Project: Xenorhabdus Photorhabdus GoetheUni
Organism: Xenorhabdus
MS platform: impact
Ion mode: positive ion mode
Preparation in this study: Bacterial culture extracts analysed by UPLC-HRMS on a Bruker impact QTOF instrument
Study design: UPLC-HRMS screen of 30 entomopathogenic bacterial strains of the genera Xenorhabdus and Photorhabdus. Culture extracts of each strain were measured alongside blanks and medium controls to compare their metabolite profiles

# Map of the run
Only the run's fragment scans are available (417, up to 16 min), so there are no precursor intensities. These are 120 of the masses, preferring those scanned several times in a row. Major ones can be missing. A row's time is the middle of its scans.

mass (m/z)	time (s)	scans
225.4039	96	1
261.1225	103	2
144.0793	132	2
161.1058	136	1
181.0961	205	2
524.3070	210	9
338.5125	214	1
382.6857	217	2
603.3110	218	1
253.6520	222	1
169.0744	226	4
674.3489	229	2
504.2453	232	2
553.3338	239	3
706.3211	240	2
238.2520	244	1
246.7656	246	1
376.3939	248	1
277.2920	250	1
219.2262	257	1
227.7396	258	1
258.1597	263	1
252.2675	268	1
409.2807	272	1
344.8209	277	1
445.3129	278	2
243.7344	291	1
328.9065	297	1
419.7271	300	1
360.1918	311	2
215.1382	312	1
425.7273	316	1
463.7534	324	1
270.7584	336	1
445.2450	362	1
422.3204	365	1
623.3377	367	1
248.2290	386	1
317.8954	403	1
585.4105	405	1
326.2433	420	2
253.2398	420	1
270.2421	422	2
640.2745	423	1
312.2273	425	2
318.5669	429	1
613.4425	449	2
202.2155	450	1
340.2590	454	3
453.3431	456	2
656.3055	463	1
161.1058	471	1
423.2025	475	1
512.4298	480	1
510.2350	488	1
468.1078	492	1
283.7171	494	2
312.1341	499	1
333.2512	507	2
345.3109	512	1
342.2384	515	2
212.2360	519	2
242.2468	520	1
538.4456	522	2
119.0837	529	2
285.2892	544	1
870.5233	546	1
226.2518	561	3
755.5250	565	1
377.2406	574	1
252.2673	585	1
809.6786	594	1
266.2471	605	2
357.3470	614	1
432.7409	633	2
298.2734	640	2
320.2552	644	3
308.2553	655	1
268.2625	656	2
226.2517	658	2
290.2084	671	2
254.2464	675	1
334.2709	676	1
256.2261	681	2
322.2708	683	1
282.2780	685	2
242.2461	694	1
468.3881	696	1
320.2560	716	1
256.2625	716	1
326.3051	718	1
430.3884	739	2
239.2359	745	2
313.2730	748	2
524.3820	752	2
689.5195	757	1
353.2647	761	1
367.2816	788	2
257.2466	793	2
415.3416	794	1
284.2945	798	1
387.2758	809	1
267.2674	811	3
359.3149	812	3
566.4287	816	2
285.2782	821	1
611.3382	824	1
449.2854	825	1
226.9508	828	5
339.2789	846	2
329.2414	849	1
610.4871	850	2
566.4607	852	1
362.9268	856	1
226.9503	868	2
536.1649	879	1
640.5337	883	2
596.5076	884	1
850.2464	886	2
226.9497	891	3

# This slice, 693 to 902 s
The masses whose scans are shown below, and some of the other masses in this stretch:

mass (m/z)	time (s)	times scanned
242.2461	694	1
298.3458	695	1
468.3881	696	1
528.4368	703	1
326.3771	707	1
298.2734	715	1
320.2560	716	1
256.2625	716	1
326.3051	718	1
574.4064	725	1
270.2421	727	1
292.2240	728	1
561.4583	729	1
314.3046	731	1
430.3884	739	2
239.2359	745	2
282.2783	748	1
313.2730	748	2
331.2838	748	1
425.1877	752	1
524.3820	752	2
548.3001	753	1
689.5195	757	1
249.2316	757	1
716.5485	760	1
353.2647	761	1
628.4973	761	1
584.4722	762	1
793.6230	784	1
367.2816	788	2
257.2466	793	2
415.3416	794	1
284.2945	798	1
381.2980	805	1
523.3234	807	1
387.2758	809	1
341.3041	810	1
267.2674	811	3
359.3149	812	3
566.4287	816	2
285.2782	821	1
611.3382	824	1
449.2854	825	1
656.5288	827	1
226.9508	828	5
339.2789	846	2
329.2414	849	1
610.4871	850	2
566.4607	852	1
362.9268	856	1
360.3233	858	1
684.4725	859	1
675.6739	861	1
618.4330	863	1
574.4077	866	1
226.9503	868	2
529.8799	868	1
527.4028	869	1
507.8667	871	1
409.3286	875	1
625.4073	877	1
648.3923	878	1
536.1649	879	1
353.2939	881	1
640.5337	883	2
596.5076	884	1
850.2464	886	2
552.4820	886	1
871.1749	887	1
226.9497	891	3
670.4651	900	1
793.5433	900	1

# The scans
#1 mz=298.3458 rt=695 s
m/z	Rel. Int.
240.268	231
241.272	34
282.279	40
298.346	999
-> Composition C20H44N+; not identified further. Confidence 0.99. Class: Organonitrogen compounds.
Possible structures (probability):
  Dymanthine, CCCCCCCCCCCCCCCCCCN(C)C as [M+H]+: 0.14
  tributyl(octyl)azanium, CCCCCCCC[N+](CCCC)(CCCC)CCCC as [M]+: 0.03
  none of these: 0.83
Fragment ions:
  240.268 C16H34N+ loss of C4H10
  298.346 C20H44N+ precursor

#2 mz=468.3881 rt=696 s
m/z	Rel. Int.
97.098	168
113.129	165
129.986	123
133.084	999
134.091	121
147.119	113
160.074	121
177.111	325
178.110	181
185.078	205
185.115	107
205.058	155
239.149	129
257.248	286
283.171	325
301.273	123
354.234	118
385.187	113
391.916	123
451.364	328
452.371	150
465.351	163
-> Likely formula C24H50O7 ([M+NH4]+, ion C24H54NO7+).

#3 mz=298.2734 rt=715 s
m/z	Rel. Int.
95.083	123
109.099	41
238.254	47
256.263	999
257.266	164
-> Composition C18H36NO2+; not identified further. Confidence 0.99.
Fragment ions:
  95.083 C7H11+
  109.099 C8H13+ loss of C10H23NO2
  256.263 C16H34NO+ loss of C2H2O

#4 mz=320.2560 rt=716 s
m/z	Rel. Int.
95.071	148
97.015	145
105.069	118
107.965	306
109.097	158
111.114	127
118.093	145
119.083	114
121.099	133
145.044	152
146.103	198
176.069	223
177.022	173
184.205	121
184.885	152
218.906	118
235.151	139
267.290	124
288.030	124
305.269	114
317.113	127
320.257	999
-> Composition C18H35NNaO2+; not identified further. Another ion of the same compound would help confirm this.

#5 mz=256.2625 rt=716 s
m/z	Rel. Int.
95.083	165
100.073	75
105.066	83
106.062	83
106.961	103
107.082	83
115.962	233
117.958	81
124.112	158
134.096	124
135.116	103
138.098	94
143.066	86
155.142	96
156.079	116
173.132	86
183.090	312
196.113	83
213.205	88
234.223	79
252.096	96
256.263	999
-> Ion formula probably C16H34NO+. This scan alone may not settle the call.

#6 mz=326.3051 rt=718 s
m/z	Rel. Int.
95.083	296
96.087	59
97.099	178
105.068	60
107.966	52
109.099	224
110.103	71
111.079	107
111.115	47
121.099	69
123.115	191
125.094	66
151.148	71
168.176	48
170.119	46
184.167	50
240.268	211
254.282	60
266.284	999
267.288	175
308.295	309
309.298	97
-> Ion formula probably C20H40NO2+. Confidence 0.79.
Fragment ions:
  95.083 C7H11+
  97.099 C7H13+
  105.068 C8H9+
  109.099 C8H13+
  111.079 C7H11O+
  111.115 C8H15+
  121.099 C9H13+
  123.115 C9H15+
  125.094 C8H13O+
  151.148 C11H19+ loss of C9H21NO2
  184.167 C11H22NO+ loss of C9H18O
  240.268 C16H34N+ loss of C4H6O2
  254.282 C17H36N+ loss of C3H4O2
  266.284 C18H36N+ loss of C2H4O2
  308.295 C20H38NO+ loss of H2O

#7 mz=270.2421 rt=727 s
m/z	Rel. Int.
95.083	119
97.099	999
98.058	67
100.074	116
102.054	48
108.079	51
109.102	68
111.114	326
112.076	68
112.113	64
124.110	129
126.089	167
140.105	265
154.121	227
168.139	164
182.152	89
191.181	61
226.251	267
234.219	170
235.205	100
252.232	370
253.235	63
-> Likely formula C16H31NO2 ([M+H]+, ion C16H32NO2+). Confidence 0.81.
Fragment ions:
  95.083 C7H11+ loss of C9H21NO2
  97.099 C7H13+ loss of C9H19NO2
  98.058 C5H8NO+ loss of C11H24O
  100.074 C5H10NO+ loss of C11H22O
  102.054 C4H8NO2+ loss of C12H24
  108.079 C7H10N+
  109.102 C8H13+ loss of C8H19NO2
  111.114 C8H15+ loss of C8H17NO2
  112.076 C6H10NO+ loss of C10H22O
  112.113 C7H14N+ loss of C9H18O2
  124.110 C8H14N+ loss of C8H18O2
  126.089 C7H12NO+ loss of C9H20O
  140.105 C8H14NO+ loss of C8H18O
  154.121 C9H16NO+ loss of C7H16O
  182.152 C11H20NO+ loss of C5H12O
  226.251 C15H32N+ loss of CO2
  234.219 C16H28N+ loss of 2 H2O
  235.205 C16H27O+ loss of H2O + NH3
  252.232 C16H30NO+ loss of H2O

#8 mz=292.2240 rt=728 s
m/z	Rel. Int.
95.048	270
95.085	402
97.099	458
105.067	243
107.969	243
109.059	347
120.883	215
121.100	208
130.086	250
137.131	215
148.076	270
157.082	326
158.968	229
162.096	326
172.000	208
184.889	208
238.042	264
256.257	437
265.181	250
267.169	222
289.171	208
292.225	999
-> Appears at about the same time as scan 7, and the two masses fit one molecule, C16H31NO2, as [M+H]+ there and [M+Na]+ here. So this ion is probably C16H31NNaO2+.

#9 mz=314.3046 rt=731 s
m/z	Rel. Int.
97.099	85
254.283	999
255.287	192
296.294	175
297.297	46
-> Likely formula C19H39NO2 ([M+H]+, ion C19H40NO2+). Confidence 0.99.
Possible structures for C19H39NO2 [M+H]+ (probability):
  CCCCCCCCCCCCCCC(O)C(C)NC(C)=O (in silico): 0.10
  none of these: 0.90
Fragment ions:
  97.099 C7H13+
  254.283 C17H36N+ loss of C2H4O2
  296.294 C19H38NO+ loss of H2O

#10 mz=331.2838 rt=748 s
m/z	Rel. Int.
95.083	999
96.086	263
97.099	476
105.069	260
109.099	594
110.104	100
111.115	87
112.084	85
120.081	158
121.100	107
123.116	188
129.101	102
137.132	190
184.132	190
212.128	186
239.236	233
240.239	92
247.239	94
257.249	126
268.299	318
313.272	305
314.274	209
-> Mass differences fit H2O to 313.272. Tentative formulas, best first: C19H39O4+ 0.90. The first would be C19H38O4 as [M+H]+. Under C19H39O4+: assigned product ions: 313.272 C19H37O3+, 247.239 C18H31+, 239.236 C16H31O+, 137.132 C10H17+, 123.116 C9H15+, 121.100 C9H13+, 111.115 C8H15+, 109.099 C8H13+, 105.069 C8H9+, 97.099 C7H13+, 95.083 C7H11+. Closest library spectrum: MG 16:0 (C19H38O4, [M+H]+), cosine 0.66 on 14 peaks; too weak to name it.

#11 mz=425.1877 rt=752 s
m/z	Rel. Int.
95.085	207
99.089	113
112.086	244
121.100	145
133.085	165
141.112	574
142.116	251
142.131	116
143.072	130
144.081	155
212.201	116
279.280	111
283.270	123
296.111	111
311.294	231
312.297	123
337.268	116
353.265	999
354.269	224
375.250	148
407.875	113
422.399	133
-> Fragments with one fitting formula: 121.100 C9H13+, 99.089 C5H11N2+.

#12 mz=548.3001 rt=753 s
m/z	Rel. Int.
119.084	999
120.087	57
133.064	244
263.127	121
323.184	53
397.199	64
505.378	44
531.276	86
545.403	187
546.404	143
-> Level 4: C22H42N7O9+.
Fragment ions:
  119.084 C9H11+
  133.064 C9H9O+
  397.199 C13H29N6O8+ loss of C9H13NO
  531.276 C22H39N6O9+ loss of NH3

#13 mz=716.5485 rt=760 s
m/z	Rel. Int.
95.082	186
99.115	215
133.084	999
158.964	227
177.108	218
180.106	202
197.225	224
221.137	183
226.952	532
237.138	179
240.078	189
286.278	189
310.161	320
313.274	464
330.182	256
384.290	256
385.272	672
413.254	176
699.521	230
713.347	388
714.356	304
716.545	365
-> Ion formula probably C36H78NO12+.

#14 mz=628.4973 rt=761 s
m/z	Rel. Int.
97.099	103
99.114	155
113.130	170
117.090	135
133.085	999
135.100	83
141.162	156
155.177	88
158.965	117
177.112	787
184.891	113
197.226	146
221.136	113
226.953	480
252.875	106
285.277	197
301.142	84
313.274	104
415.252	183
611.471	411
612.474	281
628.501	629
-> Likely formula C32H66O10 ([M+NH4]+, ion C32H70NO10+). Confidence 0.94. Class: Organooxygen compounds.
Possible structures for C32H66O10 [M+NH4]+ (probability):
  CCCCCCCCCCCCCCOCCOCCOCCOCCOCCOCCOCCOCCOCCO: 0.49
  none of these: 0.51
Fragment ions:
  97.099 C7H13+
  113.130 C8H17+
  117.090 C6H13O2+
  133.085 C6H13O3+
  135.100 C6H15O3+
  141.162 C10H21+
  155.177 C11H23+
  177.112 C8H17O4+
  197.226 C14H29+
  221.136 C10H21O5+
  285.277 C18H37O2+
  415.252 C18H39O10+
  611.471 C32H67O10+ loss of NH3

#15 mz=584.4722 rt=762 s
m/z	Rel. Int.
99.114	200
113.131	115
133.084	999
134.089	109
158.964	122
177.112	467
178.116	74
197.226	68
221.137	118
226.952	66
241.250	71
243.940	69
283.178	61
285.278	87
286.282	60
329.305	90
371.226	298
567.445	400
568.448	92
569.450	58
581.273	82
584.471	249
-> Likely formula C30H62O9 ([M+NH4]+, ion C30H66NO9+). Confidence 0.95.
Possible structures for C30H62O9 [M+NH4]+ (probability):
  CCCCCCCCCCCCCCOCCOCCOCCOCCOCCOCCOCCOCCO: 0.52
  none of these: 0.48
Fragment ions:
  99.114 C7H15+
  113.131 C8H17+
  133.084 C6H13O3+
  177.112 C8H17O4+
  197.226 C14H29+
  221.137 C10H21O5+
  241.250 C16H33O+
  285.278 C18H37O2+
  371.226 C16H35O9+
  567.445 C30H63O9+ loss of NH3
  584.471 C30H66NO9+ precursor

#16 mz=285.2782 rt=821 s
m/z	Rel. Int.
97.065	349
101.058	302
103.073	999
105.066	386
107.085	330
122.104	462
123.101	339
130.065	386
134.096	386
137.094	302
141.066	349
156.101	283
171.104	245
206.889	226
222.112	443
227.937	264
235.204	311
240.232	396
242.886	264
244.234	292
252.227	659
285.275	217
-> Ion formula probably C18H37O2+. Some main peaks are unassigned, so the spectrum may be mixed.

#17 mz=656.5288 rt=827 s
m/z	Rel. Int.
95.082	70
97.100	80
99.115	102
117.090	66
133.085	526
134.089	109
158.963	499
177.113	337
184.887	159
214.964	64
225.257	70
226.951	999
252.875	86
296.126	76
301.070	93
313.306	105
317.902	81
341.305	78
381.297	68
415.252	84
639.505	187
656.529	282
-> Ion formula probably C34H74NO10+. Some main peaks are unassigned, so the spectrum may be mixed.

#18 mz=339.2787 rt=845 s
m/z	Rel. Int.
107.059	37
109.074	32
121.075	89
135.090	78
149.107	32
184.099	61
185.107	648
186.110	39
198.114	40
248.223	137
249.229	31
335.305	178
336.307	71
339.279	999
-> Tentative formulas, best first: C23H35N2+ 0.44.

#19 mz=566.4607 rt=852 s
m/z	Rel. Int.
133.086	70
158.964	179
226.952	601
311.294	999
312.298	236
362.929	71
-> [M+NH4]+ of C30H60O8; a weak lead is CCCCCCCCCCCCCCCCCC(=O)OCCOCCOCCOCCOCCOCCO or something close to it.

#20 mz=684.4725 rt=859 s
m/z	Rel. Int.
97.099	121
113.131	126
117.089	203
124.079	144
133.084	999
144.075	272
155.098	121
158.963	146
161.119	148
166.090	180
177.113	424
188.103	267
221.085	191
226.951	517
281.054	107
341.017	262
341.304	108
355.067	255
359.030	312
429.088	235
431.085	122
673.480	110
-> Fragments with one fitting formula: 113.131 C8H17+, 97.099 C7H13+.

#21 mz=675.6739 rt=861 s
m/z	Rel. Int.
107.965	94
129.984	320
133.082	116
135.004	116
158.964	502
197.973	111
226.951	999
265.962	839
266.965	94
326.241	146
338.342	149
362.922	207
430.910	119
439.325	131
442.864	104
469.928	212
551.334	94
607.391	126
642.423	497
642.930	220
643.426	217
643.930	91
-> Reads as inorganic or metal-containing ion. Confidence 0.80.

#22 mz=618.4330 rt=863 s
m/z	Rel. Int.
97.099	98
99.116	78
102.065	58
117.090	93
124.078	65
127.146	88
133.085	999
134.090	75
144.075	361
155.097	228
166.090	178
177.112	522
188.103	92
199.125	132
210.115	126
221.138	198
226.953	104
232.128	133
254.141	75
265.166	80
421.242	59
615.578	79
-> Fragments with one fitting formula: 127.146 C9H19+, 99.116 C7H15+, 97.099 C7H13+.

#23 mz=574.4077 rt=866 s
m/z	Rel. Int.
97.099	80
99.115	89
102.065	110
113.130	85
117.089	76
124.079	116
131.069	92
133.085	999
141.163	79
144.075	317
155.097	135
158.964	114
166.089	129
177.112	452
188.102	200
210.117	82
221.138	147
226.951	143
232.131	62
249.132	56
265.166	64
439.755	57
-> Fragments with one fitting formula: 141.163 C10H21+, 113.130 C8H17+, 99.115 C7H15+, 97.099 C7H13+.

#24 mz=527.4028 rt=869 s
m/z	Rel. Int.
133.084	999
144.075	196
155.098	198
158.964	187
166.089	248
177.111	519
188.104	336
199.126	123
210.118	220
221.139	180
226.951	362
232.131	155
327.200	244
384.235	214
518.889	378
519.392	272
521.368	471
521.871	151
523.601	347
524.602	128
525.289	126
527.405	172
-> Unassigned.

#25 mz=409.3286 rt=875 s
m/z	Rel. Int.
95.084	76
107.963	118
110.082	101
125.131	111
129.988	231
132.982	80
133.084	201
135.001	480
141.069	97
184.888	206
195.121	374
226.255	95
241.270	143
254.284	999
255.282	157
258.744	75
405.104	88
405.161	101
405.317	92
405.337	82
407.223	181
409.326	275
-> Ion formula probably C23H46NaO4+. Another ion of the same compound would help confirm this. Some main peaks are unassigned, so the spectrum may be mixed.

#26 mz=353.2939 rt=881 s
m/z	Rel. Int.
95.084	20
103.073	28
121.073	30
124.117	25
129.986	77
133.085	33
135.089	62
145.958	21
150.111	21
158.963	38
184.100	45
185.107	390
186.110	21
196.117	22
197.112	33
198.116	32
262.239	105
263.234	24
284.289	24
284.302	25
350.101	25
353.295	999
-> [M+H]+ of C24H36N2; a weak lead is 4-dodecyl-2,3-dihydro-1H-cyclopenta[b]quinolin-9-imine, CCCCCCCCCCCCn1c2c(c(=N)c3ccccc31)CCC2 or something close to it. Confidence 0.68.
Fragment ions:
  95.084 C7H11+
  121.073 C7H9N2+
  135.089 C8H11N2+
  185.107 C12H13N2+ loss of C12H24
  353.295 C24H37N2+ precursor

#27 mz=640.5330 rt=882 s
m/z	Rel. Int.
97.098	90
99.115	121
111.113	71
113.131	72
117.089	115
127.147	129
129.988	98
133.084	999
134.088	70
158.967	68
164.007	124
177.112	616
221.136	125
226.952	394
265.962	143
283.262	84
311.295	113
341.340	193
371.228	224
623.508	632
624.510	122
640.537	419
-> Likely formula C34H70O9 ([M+NH4]+, ion C34H74NO9+). Confidence 0.77.
Possible structures for C34H70O9 [M+NH4]+ (probability):
  CCCCCCCCCCCCCCCCCCOCCOCCOCCOCCOCCOCCOCCOCCO: 0.52
  none of these: 0.48
Fragment ions:
  99.115 C7H15+
  113.131 C8H17+
  117.089 C6H13O2+
  127.147 C9H19+
  283.262 C18H35O2+
  311.295 C20H39O2+
  341.340 C22H45O2+
  371.228 C16H35O9+
  623.508 C34H71O9+ loss of NH3
  640.537 C34H74NO9+ precursor

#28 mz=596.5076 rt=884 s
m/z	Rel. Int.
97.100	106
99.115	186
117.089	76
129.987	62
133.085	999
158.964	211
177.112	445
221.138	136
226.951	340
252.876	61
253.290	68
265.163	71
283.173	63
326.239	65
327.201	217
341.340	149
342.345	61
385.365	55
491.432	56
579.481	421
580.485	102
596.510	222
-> Composition C32H70NO8+; not identified further. Confidence 0.99.
Fragment ions:
  97.100 C7H13+
  99.115 C7H15+
  117.089 C6H13O2+
  265.163 C12H25O6+
  283.173 C12H27O7+
  491.432 C28H59O6+ loss of C4H11NO2
  579.481 C32H67O8+ loss of NH3
  596.510 C32H70NO8+ precursor

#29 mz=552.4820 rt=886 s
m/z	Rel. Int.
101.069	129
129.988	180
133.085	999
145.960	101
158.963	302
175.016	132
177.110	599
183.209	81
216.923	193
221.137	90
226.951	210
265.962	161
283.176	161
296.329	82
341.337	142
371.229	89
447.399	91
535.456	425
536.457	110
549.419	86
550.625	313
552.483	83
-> Ion formula probably C30H66NO7+.

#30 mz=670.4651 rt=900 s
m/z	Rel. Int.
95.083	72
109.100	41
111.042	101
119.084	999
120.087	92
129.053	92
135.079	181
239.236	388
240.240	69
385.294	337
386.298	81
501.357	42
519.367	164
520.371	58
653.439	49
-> Ion formula probably C40H64NO7+. Confidence 0.70.
Fragment ions:
  95.083 C7H11+
  109.100 C8H13+
  111.042 C6H7O2+
  119.084 C9H11+
  129.053 C6H9O3+
  135.079 C9H11O+
  239.236 C16H31O+
  501.357 C31H49O5+ loss of C9H15NO2
  519.367 C31H51O6+ loss of C9H13NO
  653.439 C40H61O7+ loss of NH3

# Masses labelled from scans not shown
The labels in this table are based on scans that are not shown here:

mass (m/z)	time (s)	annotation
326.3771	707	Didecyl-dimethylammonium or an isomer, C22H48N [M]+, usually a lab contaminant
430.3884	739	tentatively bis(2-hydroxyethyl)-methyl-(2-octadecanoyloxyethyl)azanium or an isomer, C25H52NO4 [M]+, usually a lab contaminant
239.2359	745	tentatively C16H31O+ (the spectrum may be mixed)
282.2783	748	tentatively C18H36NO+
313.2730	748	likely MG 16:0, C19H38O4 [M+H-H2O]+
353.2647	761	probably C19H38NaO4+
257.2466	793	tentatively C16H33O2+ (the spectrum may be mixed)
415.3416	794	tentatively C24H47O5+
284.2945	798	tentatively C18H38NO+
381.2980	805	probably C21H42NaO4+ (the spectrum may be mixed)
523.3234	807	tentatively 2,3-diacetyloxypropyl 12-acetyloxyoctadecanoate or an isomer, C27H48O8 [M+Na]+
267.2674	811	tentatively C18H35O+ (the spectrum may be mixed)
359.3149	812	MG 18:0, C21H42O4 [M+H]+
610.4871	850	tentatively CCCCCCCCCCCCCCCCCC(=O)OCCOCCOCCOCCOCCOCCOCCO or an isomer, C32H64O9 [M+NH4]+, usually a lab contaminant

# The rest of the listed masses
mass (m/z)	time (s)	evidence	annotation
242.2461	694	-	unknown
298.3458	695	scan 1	C20H44N+
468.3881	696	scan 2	probably C24H50O7 [M+NH4]+
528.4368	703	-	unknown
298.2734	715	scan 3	C18H36NO2+
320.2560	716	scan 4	probably C18H35NNaO2+
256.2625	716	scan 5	tentatively C16H34NO+
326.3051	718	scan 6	tentatively C20H40NO2+
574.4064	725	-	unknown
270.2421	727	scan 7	probably C16H31NO2 [M+H]+
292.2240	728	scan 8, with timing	probably [M+Na]+ of the molecule that gives 270.2421 (C16H31NO2)
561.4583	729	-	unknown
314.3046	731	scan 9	probably C19H39NO2 [M+H]+
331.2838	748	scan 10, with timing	probably [M+H]+ of the molecule that gives 313.2730 (likely MG 16:0)
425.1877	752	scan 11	unknown
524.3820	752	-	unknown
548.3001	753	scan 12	C22H42N7O9+
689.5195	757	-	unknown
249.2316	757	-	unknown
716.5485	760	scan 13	tentatively C36H78NO12+
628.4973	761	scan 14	probably C32H66O10 [M+NH4]+
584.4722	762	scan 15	probably C30H62O9 [M+NH4]+
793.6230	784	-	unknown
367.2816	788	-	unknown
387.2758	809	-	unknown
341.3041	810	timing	probably [M+H-H2O]+ of the molecule that gives 359.3149 (MG 18:0)
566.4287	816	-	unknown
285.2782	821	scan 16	tentatively C18H37O2+ (the spectrum may be mixed)
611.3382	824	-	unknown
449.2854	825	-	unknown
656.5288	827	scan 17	tentatively C34H74NO10+ (the spectrum may be mixed)
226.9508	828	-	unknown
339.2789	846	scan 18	unknown
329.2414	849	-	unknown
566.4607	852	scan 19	tentatively CCCCCCCCCCCCCCCCCC(=O)OCCOCCOCCOCCOCCOCCO or an isomer, C30H60O8 [M+NH4]+, usually a lab contaminant
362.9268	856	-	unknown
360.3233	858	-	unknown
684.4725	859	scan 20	unknown
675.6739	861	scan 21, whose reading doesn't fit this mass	unknown
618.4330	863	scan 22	unknown
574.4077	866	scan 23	unknown
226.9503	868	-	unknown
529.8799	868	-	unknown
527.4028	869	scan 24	unknown
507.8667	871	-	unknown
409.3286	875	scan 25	tentatively C23H46NaO4+ (the spectrum may be mixed)
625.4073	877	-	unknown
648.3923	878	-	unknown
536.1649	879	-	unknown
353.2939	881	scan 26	tentatively 4-dodecyl-2,3-dihydro-1H-cyclopenta[b]quinolin-9-imine or an isomer, C24H36N2 [M+H]+
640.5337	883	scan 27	probably C34H70O9 [M+NH4]+
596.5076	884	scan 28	C32H70NO8+
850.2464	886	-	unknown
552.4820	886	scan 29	tentatively C30H66NO7+
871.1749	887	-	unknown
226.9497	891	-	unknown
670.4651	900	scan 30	tentatively C40H64NO7+
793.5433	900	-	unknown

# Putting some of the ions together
- At 727 s, 2 masses probably come from one molecule, C16H31NO2: 270.2421 [M+H]+ and 292.2240 [M+Na]+.
- At 748 s, 2 masses probably come from one molecule, likely MG 16:0 (C19H38O4): 313.2730 [M+H-H2O]+ and 331.2838 [M+H]+.
- At 812 s, 2 masses probably come from one molecule, MG 18:0 (C21H42O4): 359.3149 [M+H]+ and 341.3041 [M+H-H2O]+.